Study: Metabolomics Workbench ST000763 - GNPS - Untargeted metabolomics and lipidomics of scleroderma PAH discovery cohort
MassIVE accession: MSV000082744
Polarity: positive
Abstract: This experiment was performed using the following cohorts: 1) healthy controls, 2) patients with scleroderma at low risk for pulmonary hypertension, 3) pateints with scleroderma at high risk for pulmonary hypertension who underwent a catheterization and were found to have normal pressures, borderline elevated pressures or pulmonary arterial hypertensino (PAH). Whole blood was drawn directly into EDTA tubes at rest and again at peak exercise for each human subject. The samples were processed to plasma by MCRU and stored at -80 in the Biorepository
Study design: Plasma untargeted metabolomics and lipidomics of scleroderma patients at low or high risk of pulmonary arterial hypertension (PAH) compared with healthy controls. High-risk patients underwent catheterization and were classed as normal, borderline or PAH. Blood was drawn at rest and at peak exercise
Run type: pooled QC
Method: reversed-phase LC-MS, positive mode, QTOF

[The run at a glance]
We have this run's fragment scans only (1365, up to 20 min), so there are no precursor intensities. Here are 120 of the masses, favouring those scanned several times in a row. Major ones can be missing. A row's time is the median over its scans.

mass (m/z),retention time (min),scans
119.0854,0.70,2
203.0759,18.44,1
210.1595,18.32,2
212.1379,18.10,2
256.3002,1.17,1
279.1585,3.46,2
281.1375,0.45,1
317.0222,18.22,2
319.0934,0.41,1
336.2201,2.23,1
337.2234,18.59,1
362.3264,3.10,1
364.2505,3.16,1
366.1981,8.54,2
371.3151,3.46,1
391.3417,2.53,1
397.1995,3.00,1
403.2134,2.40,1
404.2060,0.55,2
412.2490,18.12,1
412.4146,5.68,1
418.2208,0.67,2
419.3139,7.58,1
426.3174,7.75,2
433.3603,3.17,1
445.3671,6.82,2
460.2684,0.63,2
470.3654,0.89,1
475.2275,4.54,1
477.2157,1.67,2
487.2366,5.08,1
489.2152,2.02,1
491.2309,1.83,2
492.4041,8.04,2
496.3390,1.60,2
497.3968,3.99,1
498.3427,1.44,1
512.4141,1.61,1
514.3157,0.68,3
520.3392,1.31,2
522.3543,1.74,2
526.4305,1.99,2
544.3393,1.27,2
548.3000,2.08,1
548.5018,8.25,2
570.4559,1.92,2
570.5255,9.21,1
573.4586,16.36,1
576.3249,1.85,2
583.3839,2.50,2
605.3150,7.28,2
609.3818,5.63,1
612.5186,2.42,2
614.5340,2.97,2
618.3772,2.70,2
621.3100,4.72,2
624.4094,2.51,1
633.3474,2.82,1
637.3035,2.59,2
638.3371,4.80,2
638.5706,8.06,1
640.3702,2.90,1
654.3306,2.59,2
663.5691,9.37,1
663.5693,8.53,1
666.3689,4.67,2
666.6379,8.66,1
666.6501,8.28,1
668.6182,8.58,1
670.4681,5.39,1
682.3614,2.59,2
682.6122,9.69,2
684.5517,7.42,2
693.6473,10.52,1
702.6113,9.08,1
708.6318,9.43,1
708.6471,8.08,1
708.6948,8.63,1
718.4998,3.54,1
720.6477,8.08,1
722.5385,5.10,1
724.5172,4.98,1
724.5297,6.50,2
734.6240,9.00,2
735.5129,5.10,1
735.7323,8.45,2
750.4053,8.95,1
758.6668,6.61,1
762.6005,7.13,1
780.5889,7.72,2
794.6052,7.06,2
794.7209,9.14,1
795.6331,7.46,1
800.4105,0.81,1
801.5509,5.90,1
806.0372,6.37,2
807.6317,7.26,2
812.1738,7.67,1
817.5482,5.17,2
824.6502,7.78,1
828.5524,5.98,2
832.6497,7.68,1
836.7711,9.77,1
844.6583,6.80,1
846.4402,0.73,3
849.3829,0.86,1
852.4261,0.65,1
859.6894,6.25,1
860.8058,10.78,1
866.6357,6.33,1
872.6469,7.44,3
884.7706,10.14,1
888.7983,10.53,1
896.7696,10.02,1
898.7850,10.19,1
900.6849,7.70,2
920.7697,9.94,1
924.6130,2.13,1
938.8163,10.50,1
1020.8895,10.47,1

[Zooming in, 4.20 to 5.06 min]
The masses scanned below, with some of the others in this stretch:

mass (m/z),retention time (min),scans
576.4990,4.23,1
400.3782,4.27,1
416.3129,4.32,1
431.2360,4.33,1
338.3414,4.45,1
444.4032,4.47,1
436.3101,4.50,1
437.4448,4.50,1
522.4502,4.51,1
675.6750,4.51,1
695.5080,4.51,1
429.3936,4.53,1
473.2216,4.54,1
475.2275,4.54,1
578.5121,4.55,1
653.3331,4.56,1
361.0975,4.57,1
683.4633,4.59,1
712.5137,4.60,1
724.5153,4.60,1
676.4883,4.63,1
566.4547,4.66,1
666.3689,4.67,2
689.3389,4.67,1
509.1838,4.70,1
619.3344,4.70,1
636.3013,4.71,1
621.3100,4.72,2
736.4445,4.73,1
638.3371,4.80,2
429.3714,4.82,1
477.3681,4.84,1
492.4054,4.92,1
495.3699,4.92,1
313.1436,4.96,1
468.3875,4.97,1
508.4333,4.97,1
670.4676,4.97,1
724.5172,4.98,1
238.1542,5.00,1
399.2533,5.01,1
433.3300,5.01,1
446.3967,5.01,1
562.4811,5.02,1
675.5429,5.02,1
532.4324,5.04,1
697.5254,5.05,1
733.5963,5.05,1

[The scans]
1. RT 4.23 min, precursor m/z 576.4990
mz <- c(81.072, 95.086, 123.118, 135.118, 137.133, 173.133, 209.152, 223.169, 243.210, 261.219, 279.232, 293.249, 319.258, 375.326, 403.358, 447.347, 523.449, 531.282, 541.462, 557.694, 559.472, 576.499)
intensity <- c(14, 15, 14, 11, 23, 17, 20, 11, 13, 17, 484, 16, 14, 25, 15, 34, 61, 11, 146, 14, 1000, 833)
Fragment formulas: 559.472 C36H63O4+, 279.232 C18H31O2+. Likely formula C36H62O4 ([M+NH4]+, ion C36H66NO4+). (p = 0.98) Class: Fatty Acyls.

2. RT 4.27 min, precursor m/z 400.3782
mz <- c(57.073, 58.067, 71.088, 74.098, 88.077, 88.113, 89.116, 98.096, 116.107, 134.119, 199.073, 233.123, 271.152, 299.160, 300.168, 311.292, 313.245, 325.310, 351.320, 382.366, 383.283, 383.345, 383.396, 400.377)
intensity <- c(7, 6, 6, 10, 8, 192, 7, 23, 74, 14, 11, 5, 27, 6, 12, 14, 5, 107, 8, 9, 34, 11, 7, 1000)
Assigned ions: 382.366 C24H48NO2+, 325.310 C21H41O2+, 134.119 C6H16NO2+, 116.107 C6H14NO+, 98.096 C6H12N+, 88.113 C5H14N+. Likely formula C24H49NO3 ([M+H]+, ion C24H50NO3+). (p = 0.96). Class: Fatty Acyls.
Possible structures for C24H49NO3 [M+H]+ (probability): N,N-bis(3-hydroxypropyl)octadecanamide, CCCCCCCCCCCCCCCCCC(=O)N(CCCO)CCCO: 0.10; N,N-bis(2-hydroxypropyl)octadecanamide, CCCCCCCCCCCCCCCCCC(=O)N(CC(C)O)CC(C)O: 0.04; not listed: 0.86

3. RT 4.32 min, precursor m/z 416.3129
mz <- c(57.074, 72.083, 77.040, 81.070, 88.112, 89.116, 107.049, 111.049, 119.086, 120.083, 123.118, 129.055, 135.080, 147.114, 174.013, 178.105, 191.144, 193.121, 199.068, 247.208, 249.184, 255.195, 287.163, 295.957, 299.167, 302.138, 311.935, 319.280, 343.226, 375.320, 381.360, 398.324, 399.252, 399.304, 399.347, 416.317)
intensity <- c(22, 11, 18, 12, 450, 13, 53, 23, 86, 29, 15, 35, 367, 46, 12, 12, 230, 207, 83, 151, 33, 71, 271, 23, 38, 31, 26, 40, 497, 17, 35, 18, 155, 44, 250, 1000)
Assigned product ions: 343.226 C22H31O3+, 135.080 C9H11O+. The ion is C26H42NO3+. (p = 0.93) Class: Benzene and substituted derivatives.

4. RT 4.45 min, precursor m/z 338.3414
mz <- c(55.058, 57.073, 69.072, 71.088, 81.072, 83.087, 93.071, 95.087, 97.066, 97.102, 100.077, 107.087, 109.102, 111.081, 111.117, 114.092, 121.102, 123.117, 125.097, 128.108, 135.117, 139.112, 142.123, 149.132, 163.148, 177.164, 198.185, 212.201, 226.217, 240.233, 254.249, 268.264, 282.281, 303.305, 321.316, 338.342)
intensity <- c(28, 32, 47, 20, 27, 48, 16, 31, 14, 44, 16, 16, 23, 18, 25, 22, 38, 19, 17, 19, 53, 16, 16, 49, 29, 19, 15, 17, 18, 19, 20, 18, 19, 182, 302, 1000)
Fragments: 321.316 C22H41O+, 303.305 C22H39+, 135.117 C10H15+. The ion is C22H44NO+. (p = 1.00) Class: Fatty Acyls.

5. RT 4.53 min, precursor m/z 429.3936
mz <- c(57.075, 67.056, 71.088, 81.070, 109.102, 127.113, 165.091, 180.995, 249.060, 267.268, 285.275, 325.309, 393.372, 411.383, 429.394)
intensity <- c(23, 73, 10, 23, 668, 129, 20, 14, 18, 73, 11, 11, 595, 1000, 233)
Assigned product ions: 411.383 C26H51O3+, 393.372 C26H49O2+, 267.268 C18H35O+, 127.113 C8H15O+, 109.102 C8H13+. Likely formula C26H52O4 ([M+H]+, ion C26H53O4+). (p = 1.00)

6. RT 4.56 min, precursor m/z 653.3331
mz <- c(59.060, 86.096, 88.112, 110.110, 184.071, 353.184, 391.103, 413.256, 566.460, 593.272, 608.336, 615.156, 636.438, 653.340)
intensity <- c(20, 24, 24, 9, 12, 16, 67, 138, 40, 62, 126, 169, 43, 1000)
Small ions: 88.112 C5H14N+, 86.096 C5H12N+, 59.060 C2H7N2+. No formula scored well. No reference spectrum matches.

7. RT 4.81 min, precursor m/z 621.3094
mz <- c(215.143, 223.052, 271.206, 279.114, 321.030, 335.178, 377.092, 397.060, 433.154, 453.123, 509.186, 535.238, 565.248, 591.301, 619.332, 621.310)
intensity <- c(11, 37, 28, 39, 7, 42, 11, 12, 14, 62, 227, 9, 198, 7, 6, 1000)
Assigned product ions: 565.248 C29H43O7P2+, 509.186 C25H35O7P2+, 453.123 C21H27O7P2+. Likely formula C33H50O7P2 ([M+H]+, ion C33H51O7P2+). (p = 0.92)

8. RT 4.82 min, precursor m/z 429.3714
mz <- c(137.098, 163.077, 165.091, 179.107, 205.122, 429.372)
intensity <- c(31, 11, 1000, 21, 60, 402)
Fragments: 205.122 C13H17O2+, 165.091 C10H13O2+. The ion is C29H49O2+. (p = 0.99)

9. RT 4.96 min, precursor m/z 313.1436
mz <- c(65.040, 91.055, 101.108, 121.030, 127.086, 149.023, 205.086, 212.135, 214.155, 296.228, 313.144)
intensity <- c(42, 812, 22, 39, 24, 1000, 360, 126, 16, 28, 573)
[M+H]+ of C19H20O4; probably Benzyl butyl phthalate, CCCCOC(=O)c1ccccc1C(=O)OCc1ccccc1 or a near isomer. (p = 0.80) Class: Benzene and substituted derivatives. A better scan would help confirm this.

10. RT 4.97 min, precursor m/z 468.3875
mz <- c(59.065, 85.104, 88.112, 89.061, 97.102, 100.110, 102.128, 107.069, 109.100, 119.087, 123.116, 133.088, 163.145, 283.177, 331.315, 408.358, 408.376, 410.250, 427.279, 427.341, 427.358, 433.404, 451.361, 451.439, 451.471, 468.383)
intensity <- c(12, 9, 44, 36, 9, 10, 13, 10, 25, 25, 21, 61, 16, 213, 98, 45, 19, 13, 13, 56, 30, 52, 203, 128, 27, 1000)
Precursor loses NH3 to 451.361. Small ions: 123.116 C9H15+, 109.100 C8H13+, 102.128 C6H16N+, 88.112 C5H14N+. No formula scored well. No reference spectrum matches.

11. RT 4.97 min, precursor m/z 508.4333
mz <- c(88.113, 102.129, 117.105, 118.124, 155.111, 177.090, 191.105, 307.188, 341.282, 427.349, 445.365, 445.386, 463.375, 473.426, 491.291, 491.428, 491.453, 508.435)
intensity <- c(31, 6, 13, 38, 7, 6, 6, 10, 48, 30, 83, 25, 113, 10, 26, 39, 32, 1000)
Precursor loses C2H7N to 463.375. Small ions: 102.129 C6H16N+, 88.113 C5H14N+. No formula scored well. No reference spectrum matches.

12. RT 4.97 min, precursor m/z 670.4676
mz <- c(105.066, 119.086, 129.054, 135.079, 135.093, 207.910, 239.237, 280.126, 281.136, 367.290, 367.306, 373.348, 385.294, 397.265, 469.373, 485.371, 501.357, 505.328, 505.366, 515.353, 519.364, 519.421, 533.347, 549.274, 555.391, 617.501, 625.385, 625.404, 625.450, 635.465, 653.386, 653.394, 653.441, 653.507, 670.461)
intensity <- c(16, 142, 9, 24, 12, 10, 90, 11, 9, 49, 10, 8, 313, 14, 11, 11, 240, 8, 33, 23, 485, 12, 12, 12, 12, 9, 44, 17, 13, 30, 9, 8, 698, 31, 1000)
Precursor loses NH3 to 653.441. Small ions: 119.086 C9H11+. No formula scored well. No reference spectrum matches.

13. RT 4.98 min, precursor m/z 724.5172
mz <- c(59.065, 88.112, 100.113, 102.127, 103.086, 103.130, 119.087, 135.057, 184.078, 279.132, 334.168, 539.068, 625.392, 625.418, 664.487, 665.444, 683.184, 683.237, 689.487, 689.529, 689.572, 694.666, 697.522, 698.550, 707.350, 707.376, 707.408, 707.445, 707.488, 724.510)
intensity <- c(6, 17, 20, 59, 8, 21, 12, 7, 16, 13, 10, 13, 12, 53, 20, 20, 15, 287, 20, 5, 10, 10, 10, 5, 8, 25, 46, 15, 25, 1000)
Small ions: 102.127 C6H16N+, 100.113 C6H14N+, 88.112 C5H14N+. No formula scored well. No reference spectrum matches.

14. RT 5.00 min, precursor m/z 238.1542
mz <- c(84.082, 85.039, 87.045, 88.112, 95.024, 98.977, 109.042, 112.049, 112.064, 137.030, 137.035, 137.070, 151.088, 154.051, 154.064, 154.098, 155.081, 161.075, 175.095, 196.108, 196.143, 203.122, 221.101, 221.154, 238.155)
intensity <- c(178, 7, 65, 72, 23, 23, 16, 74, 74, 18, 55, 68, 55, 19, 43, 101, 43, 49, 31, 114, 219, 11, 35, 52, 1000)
Precursor loses C2H2O to 196.143, C3H6 to 196.108. Best ion formula, uncertain: C12H20N3O2+. A better scan would help confirm this. (p = 0.74)

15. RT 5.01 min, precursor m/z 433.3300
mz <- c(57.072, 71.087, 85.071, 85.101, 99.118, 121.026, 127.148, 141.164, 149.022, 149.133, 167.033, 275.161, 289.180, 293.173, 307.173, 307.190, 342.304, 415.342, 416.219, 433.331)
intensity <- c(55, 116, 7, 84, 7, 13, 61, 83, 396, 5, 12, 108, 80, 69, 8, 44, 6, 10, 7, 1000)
The ion is C27H45O4+. A better scan would help confirm this.

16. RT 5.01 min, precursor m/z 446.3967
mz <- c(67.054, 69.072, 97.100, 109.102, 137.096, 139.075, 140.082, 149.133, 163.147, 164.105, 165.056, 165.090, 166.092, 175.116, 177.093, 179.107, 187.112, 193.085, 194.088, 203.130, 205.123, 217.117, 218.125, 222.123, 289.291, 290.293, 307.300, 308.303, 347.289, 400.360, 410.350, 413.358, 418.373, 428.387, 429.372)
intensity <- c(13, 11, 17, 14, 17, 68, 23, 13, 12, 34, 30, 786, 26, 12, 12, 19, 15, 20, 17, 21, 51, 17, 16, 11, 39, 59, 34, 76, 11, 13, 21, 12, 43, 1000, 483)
Precursor loses NH3 to 429.372, H2O to 428.387. Formula candidates: C29H52NO2+ 0.89. The first would be C29H51NO2 as [M+H]+. Under C29H52NO2+: assigned product ions: 429.372 C29H49O2+, 428.387 C29H50NO+, 165.090 C10H13O2+. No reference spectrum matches.

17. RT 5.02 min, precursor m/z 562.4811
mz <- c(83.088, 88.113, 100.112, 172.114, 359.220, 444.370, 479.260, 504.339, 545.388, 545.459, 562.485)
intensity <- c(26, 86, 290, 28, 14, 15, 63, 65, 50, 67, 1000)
Small ions: 100.112 C6H14N+. Formula candidates: C35H64NO4+ 0.24. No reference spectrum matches.

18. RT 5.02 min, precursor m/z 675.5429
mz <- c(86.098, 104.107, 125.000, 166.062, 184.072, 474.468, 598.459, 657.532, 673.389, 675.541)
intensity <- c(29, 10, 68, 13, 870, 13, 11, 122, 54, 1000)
Assigned ions: 657.532 C37H74N2O5P+, 184.072 C5H15NO4P+, 125.000 C2H6O4P+. SM 32:1;O2, C37H75N2O6P, [M+H]+; sphingomyelin by its class-specific fragments.

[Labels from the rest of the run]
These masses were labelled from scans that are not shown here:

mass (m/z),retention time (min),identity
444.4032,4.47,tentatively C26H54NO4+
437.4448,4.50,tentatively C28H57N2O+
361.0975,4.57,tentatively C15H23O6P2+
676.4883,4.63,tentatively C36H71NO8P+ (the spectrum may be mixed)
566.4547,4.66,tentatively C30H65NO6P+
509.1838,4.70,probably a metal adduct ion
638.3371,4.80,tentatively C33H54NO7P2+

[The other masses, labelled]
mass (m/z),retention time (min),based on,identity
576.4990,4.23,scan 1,probably C36H62O4 [M+NH4]+
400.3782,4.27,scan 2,probably C24H49NO3 [M+H]+
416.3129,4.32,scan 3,C26H42NO3+
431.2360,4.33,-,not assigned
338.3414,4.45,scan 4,C22H44NO+
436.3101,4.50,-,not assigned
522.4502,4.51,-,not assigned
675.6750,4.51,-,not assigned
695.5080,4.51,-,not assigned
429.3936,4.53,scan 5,probably C26H52O4 [M+H]+
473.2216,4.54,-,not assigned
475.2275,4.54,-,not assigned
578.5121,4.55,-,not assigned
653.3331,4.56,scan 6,not assigned
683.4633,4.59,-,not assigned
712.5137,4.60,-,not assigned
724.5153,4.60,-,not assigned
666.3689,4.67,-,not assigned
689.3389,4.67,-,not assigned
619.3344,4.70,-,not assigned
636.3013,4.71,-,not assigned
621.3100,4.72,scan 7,probably C33H50O7P2 [M+H]+
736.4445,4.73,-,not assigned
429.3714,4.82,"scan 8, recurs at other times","C29H49O2+ (perhaps background, or a peak's tail)"
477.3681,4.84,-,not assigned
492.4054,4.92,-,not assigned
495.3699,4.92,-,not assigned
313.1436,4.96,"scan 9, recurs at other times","likely Benzyl butyl phthalate or an isomer, C19H20O4 [M+H]+, usually a lab contaminant (perhaps background, or a peak's tail)"
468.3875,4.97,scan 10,not assigned
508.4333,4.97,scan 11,not assigned
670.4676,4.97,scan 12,not assigned
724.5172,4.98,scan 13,not assigned
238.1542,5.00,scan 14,tentatively C12H20N3O2+
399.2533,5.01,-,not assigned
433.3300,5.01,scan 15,probably C27H45O4+
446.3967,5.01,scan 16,not assigned
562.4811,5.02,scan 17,not assigned
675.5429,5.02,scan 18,"SM 32:1;O2, C37H75N2O6P [M+H]+"
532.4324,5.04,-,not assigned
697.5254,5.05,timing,probably [M+Na]+ of the molecule that gives 675.5429 (SM 32:1;O2)
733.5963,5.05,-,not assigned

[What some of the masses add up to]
- At 5.02 min, 2 masses probably come from one molecule, SM 32:1;O2 (C37H75N2O6P): 675.5429 [M+H]+ and 697.5254 [M+Na]+.